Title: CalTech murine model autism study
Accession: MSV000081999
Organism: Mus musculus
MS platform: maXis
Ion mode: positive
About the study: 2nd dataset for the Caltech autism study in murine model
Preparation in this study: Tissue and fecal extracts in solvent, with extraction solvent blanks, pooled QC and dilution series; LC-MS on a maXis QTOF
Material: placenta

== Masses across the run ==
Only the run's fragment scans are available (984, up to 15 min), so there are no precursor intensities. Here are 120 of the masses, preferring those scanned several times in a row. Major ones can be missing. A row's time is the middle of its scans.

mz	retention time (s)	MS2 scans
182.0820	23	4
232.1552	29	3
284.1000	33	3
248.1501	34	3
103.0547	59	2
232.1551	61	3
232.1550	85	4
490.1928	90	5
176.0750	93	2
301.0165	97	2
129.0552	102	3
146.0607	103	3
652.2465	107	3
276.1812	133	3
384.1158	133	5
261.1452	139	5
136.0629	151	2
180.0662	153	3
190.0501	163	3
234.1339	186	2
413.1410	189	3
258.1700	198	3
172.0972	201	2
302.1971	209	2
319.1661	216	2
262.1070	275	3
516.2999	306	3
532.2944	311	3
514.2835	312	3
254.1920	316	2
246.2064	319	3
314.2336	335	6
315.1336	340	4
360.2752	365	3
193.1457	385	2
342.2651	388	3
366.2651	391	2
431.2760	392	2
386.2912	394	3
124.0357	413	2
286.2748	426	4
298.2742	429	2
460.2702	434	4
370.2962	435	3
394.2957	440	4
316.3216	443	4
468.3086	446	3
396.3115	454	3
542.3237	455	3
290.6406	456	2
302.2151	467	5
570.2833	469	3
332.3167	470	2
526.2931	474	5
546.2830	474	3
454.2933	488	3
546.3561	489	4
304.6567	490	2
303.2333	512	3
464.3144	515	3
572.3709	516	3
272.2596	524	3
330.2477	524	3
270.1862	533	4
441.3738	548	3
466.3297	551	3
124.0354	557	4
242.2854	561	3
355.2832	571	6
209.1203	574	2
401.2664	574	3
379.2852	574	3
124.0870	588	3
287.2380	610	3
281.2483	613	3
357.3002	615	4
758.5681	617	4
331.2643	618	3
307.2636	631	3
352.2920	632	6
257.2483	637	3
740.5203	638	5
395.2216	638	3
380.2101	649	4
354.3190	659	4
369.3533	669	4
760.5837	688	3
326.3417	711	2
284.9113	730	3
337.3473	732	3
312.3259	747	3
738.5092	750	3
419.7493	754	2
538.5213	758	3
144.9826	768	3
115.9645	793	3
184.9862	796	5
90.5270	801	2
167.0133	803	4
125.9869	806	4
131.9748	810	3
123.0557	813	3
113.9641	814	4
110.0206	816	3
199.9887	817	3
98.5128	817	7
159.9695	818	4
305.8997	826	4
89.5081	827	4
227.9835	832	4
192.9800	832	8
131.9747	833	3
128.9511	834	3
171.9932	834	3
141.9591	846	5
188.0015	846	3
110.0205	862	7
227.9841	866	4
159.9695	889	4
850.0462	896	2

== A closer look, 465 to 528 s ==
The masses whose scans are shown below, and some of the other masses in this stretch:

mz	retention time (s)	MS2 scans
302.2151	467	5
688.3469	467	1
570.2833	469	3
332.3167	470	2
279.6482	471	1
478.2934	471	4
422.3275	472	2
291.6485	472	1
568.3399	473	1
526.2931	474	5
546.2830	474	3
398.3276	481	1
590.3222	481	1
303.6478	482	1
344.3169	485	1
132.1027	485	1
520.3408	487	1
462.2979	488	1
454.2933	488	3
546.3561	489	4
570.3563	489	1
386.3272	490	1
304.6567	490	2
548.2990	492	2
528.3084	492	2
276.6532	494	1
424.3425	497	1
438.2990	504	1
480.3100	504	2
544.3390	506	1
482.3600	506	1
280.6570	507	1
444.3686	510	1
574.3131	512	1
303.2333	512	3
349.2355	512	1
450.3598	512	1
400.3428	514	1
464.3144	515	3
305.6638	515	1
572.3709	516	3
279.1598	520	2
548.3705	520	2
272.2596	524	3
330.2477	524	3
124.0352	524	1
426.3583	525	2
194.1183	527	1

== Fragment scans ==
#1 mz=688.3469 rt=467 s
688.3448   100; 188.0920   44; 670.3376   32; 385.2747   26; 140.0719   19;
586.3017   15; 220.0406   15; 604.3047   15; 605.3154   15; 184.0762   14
Likely formula C33H54NO12P ([M+H]+, ion C33H55NO12P+). This scan alone may not settle the call.
Fragment ions:
- 140.0719 C7H10NO2+
- 184.0762 C12H10NO+
- 188.0920 C8H14NO4+
- 604.3047 C32H47NO8P+
- 605.3154 C32H48NO8P+•
- 670.3376 C33H53NO11P+ (H2O lost)
- 688.3448 C33H55NO12P+ (precursor)
Chance of each structure for C33H54NO12P [M+H]+:
- CCC=CCC=CCC=CCC=CCC=CCC=CCCC(=O)OC(CO)COP(=O)(O)OCCNCC1(O)OCC(O)C(O)C1O 27%
- CCC=CCC=CCC=CCC=CCC=CCC=CCCC(=O)OCC(O)COP(=O)(O)OCCNCC1(O)OCC(O)C(O)C1O 24%
- something else 49%

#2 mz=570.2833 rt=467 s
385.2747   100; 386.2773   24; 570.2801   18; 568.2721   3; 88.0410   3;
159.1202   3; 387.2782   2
Composition C28H45NO9P+; not identified further. Class: Glycerophospholipids.

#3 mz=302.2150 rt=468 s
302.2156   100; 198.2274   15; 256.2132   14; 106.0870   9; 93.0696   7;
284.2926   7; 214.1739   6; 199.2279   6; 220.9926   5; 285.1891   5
Mass differences fit NH3 to 285.1891. Fragments with one fitting formula: 106.0870 C4H12NO2+, 93.0696 C7H9+. No confident formula. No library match.

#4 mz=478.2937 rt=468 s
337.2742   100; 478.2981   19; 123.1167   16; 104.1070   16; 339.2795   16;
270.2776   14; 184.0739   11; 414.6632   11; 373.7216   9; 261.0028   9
Composition C23H45NO7P+; not identified further. Class: Glycerophospholipids.
Fragment ions:
- 104.1070 C5H14NO+
- 123.1167 C9H15+
- 184.0739 C5H15NO4P+
- 337.2742 C21H37O3+ (C2H8NO4P lost)
- 478.2981 C23H45NO7P+ (precursor)

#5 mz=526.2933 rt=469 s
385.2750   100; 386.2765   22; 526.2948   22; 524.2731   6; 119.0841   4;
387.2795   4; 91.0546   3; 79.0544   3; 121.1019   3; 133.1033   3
Lipid: LPE 22:6 (C27H44NO7P, [M+H]+).
Fragment ions:
- 385.2750 C25H37O3+ (C2H8NO4P lost)
- 526.2948 C27H45NO7P+ (precursor)

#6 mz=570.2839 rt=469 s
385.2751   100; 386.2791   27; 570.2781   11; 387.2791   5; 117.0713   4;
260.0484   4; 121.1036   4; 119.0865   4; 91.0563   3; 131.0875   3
Composition C28H45NO9P+; not identified further. Class: Glycerophospholipids.
Fragment ions:
- 117.0713 C9H9+
- 260.0484 C13H11NO3P+

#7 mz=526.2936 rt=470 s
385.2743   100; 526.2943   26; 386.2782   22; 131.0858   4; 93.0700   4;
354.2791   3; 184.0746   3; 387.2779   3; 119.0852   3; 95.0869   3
LPE 22:6, C27H44NO7P, [M+H]+; lysophosphatidylethanolamine by its class-specific fragments.
Fragment ions:
- 385.2743 C25H37O3+ (C2H8NO4P lost)
- 526.2943 C27H45NO7P+ (precursor)

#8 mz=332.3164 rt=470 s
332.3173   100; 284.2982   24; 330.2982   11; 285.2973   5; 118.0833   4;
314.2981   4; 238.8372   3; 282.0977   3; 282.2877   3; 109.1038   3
Ion formula probably C19H42NO3+. Another ion of the same compound would help confirm this.

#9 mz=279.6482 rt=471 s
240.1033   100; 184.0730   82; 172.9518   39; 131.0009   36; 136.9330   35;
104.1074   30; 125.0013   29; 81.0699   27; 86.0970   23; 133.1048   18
No confident formula. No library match.

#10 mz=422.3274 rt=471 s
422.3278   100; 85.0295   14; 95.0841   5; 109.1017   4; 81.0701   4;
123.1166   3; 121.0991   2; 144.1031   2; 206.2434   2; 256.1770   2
Composition C25H44NO4+; not identified further.
Fragment ions:
- 81.0701 C6H9+
- 85.0295 C4H5O2+
- 109.1017 C8H13+
- 123.1166 C9H15+
- 144.1031 C7H14NO2+
- 422.3278 C25H44NO4+ (precursor)

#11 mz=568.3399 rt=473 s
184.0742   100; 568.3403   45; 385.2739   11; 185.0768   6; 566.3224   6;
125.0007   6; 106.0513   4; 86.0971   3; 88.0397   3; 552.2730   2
Composition C30H51NO7P+; not identified further. Class: Glycerophospholipids.
Fragment ions:
- 106.0513 C3H8NO3+
- 125.0007 C2H6O4P+
- 184.0742 C5H15NO4P+
- 568.3403 C30H51NO7P+ (precursor)

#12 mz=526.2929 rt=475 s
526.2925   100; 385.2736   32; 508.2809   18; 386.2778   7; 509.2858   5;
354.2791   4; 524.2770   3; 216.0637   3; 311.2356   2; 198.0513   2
Fragments are those of a lysophosphatidylethanolamine. Mass fits LPE 22:6, C27H44NO7P, as [M+H]+.
Fragment ions:
- 216.0637 C5H15NO6P+
- 311.2356 C15H36O4P+
- 526.2925 C27H45NO7P+ (precursor)

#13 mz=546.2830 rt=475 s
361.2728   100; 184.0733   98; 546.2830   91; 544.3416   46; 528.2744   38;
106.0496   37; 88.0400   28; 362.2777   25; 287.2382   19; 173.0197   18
Composition C26H45NO9P+; not identified further. Class: Glycerophospholipids.
Fragment ions:
- 88.0400 C3H6NO2+
- 106.0496 C3H8NO3+
- 184.0733 C5H15NO4P+
- 287.2382 C20H31O+
- 528.2744 C26H43NO8P+ (H2O lost)
- 546.2830 C26H45NO9P+ (precursor)

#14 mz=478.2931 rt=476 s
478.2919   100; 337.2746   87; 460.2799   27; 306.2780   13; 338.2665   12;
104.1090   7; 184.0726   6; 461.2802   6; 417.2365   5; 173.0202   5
Composition C23H45NO7P+; not identified further. Class: Glycerophospholipids.
Fragment ions:
- 337.2746 C21H37O3+ (C2H8NO4P lost)
- 478.2919 C23H45NO7P+ (precursor)

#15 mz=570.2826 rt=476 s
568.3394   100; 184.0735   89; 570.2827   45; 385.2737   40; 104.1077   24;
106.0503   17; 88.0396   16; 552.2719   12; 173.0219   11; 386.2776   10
Composition C28H45NO9P+; not identified further. Class: Glycerophospholipids.
Fragment ions:
- 88.0396 C3H6NO2+
- 104.1077 C5H14NO+
- 106.0503 C3H8NO3+
- 173.0219 C3H10O6P+
- 184.0735 C5H15NO4P+
- 552.2719 C28H43NO8P+ (H2O lost)
- 570.2827 C28H45NO9P+ (precursor)

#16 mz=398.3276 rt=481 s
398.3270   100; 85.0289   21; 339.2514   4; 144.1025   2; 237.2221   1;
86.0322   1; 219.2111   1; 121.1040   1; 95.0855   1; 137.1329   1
CAR 16:1, C23H43NO4, [M+H]+; acylcarnitine by its class-specific fragments.
Fragment ions:
- 85.0289 C4H5O2+
- 144.1025 C7H14NO2+
- 237.2221 C16H29O+ (C7H15NO3 lost)
- 398.3270 C23H44NO4+ (precursor)

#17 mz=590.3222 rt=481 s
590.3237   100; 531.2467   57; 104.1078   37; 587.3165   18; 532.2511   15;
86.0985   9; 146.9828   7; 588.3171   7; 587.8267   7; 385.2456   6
Ion formula probably C30H50NNaO7P+. This scan alone may not settle the call.

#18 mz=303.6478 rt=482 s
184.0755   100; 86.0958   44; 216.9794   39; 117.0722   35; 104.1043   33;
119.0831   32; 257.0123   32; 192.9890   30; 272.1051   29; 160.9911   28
Fragments with one fitting formula: 86.0958 C5H12N+. No confident formula. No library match.

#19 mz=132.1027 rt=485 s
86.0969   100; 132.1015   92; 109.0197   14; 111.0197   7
Likely formula C6H13NO2 ([M+H]+, ion C6H14NO2+). Class: Carboxylic acids and derivatives.
Fragment ions:
- 86.0969 C5H12N+ (CH2O2 lost)
- 132.1015 C6H14NO2+ (precursor)
Chance of each structure for C6H13NO2 [M+H]+:
- Leucine, CC(C)CC(N)C(=O)O 35%
- Isoleucine, CCC(C)C(N)C(=O)O 9%
- something else 56%

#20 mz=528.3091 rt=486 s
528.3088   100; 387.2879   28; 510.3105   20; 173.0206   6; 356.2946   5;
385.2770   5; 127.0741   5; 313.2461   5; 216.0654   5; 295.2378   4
[M+H]+ of LPE 22:5, C27H46NO7P (rule-based lipid annotation).
Fragment ions:
- 173.0206 C3H10O6P+
- 356.2946 C24H38NO+ (C3H9O6P lost)
- 385.2770 C25H37O3+
- 528.3088 C27H47NO7P+ (precursor)

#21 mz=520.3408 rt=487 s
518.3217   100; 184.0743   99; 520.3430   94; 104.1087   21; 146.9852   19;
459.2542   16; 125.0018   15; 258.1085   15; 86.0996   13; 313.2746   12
Composition C26H51NO7P+; not identified further. This scan alone may not settle the call.

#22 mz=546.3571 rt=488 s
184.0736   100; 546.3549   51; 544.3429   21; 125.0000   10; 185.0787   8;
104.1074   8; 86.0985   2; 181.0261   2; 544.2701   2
Lipid: LPC 20:3 (C28H52NO7P, [M+H]+).
Fragment ions:
- 104.1074 C5H14NO+
- 125.0000 C2H6O4P+
- 184.0736 C5H15NO4P+
- 546.3549 C28H53NO7P+ (precursor)

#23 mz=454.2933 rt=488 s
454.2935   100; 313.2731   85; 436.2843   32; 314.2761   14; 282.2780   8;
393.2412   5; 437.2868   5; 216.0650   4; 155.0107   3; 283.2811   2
Level 3: LPE 16:0 | C21H44NO7P | [M+H]+. Branching and the place of the chain on the backbone are not determined.
Fragment ions:
- 216.0650 C5H15NO6P+
- 393.2412 C19H38O6P+ (C2H7NO lost)
- 436.2843 C21H43NO6P+ (H2O lost)
- 454.2935 C21H45NO7P+ (precursor)

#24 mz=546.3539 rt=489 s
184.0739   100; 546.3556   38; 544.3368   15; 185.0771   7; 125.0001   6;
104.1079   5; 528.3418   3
lysophosphatidylcholine; LPC 20:3; C28H52NO7P; [M+H]+.
Fragment ions:
- 104.1079 C5H14NO+
- 125.0001 C2H6O4P+
- 184.0739 C5H15NO4P+
- 546.3556 C28H53NO7P+ (precursor)

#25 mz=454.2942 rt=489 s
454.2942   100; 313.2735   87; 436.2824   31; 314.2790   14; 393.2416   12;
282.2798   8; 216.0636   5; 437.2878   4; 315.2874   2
[M+H]+ of LPE 16:0, C21H44NO7P (rule-based lipid annotation).
Fragment ions:
- 216.0636 C5H15NO6P+
- 282.2798 C18H36NO+ (C3H9O6P lost)
- 313.2735 C19H37O3+ (C2H8NO4P lost)
- 393.2416 C19H38O6P+ (C2H7NO lost)
- 436.2824 C21H43NO6P+ (H2O lost)
- 454.2942 C21H45NO7P+ (precursor)

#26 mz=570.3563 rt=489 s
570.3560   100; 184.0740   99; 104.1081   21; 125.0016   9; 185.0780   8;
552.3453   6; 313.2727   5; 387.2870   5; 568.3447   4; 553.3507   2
[M+H]+ of LPC 22:5, C30H52NO7P (rule-based lipid annotation).
Fragment ions:
- 104.1081 C5H14NO+
- 184.0740 C5H15NO4P+
- 552.3453 C30H51NO6P+ (H2O lost)
- 570.3560 C30H53NO7P+ (precursor)

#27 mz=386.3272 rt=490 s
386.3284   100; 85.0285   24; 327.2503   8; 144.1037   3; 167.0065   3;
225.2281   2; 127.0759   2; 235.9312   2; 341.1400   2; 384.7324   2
Ion formula probably C22H44NO4+. Class: Fatty Acyls.
Fragment ions:
- 85.0285 C4H5O2+
- 127.0759 C7H11O2+
- 386.3284 C22H44NO4+ (precursor)

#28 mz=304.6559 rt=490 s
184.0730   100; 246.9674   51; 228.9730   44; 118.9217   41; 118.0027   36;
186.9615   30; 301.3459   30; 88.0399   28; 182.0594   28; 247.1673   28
Fragments with one fitting formula: 88.0399 C3H6NO2+. No confident formula. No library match.

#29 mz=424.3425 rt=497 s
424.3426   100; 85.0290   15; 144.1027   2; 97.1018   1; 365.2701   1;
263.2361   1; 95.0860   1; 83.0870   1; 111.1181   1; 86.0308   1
Composition C25H46NO4+; not identified further. Class: Fatty Acyls.
Fragment ions:
- 85.0290 C4H5O2+
- 95.0860 C7H11+
- 97.1018 C7H13+
- 111.1181 C8H15+
- 144.1027 C7H14NO2+
- 365.2701 C22H37O4+ (C3H9N lost)
- 424.3426 C25H46NO4+ (precursor)

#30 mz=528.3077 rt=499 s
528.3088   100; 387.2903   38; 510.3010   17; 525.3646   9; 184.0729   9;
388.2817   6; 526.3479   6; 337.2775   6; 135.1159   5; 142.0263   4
Ion formula probably C27H47NO7P+. Class: Glycerophospholipids.
Fragment ions:
- 142.0263 C2H9NO4P+
- 387.2903 C25H39O3+ (C2H8NO4P lost)
- 510.3010 C27H45NO6P+ (H2O lost)
- 528.3088 C27H47NO7P+ (precursor)

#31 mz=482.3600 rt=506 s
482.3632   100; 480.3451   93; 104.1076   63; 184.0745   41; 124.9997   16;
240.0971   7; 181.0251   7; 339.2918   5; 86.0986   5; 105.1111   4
Composition C24H53NO6P+; not identified further. Class: Glycerophospholipids.
Fragment ions:
- 104.1076 C5H14NO+
- 124.9997 C2H6O4P+
- 184.0745 C5H15NO4P+
- 339.2918 C21H39O3+
- 482.3632 C24H53NO6P+ (precursor)

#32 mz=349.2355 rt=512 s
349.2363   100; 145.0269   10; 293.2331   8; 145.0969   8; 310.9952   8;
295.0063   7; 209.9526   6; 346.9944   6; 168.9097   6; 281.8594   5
Ion formula probably C19H34NaO4+. Another ion of the same compound would help confirm this.

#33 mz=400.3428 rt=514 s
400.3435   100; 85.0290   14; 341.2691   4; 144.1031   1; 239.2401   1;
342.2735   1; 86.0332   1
CAR 16:0, C23H45NO4, [M+H]+; acylcarnitine by its class-specific fragments.
Fragment ions:
- 85.0290 C4H5O2+
- 144.1031 C7H14NO2+
- 341.2691 C20H37O4+ (C3H9N lost)
- 400.3435 C23H46NO4+ (precursor)

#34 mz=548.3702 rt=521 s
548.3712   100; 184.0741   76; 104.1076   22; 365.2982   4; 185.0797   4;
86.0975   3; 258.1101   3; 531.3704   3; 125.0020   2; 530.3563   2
Level 3: LPC 20:2 | C28H54NO7P | [M+H]+.
Fragment ions:
- 104.1076 C5H14NO+
- 184.0741 C5H15NO4P+
- 548.3712 C28H55NO7P+ (precursor)

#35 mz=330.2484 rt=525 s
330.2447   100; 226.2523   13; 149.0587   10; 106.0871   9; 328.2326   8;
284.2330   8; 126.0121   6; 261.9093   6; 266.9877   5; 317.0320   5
Fragments with one fitting formula: 106.0871 C4H12NO2+. No confident formula. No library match.

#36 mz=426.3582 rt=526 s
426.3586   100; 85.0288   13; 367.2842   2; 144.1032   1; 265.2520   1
Composition C25H48NO4+; not identified further.
Fragment ions:
- 85.0288 C4H5O2+
- 144.1032 C7H14NO2+
- 367.2842 C22H39O4+ (C3H9N lost)
- 426.3586 C25H48NO4+ (precursor)

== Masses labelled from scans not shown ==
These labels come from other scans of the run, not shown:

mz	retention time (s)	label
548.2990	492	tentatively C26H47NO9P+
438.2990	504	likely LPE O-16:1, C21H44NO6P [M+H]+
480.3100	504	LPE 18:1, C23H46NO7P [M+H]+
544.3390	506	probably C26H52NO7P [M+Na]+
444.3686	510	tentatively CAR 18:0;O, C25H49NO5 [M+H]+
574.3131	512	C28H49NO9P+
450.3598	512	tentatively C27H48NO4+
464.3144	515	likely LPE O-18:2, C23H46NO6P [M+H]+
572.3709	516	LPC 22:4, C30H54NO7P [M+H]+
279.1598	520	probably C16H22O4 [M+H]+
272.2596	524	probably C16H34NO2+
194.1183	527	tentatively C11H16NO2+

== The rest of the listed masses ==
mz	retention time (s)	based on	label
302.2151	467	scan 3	not assigned
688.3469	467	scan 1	probably C33H54NO12P [M+H]+
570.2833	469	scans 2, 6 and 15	C28H45NO9P+
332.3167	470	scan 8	tentatively C19H42NO3+
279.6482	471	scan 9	not assigned
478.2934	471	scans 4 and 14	C23H45NO7P+
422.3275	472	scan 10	C25H44NO4+
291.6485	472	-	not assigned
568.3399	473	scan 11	C30H51NO7P+
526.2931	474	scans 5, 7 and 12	LPE 22:6, C27H44NO7P [M+H]+
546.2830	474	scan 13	C26H45NO9P+
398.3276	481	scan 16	CAR 16:1, C23H43NO4 [M+H]+
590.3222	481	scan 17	tentatively C30H50NNaO7P+
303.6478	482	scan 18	not assigned
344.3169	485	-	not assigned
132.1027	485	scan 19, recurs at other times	probably C6H13NO2 [M+H]+ (perhaps background, or a peak's tail)
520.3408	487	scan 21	probably C26H51NO7P+
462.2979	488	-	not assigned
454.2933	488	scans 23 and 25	LPE 16:0, C21H44NO7P [M+H]+
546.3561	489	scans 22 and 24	LPC 20:3, C28H52NO7P [M+H]+
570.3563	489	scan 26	LPC 22:5, C30H52NO7P [M+H]+
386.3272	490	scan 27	tentatively C22H44NO4+
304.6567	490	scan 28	not assigned
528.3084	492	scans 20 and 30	LPE 22:5, C27H46NO7P [M+H]+
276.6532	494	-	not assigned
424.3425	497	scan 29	C25H46NO4+
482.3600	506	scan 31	C24H53NO6P+
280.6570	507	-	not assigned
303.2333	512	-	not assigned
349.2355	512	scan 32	tentatively C19H34NaO4+
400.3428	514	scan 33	CAR 16:0, C23H45NO4 [M+H]+
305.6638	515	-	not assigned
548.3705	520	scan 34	LPC 20:2, C28H54NO7P [M+H]+
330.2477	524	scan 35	not assigned
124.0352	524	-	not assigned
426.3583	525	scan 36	C25H48NO4+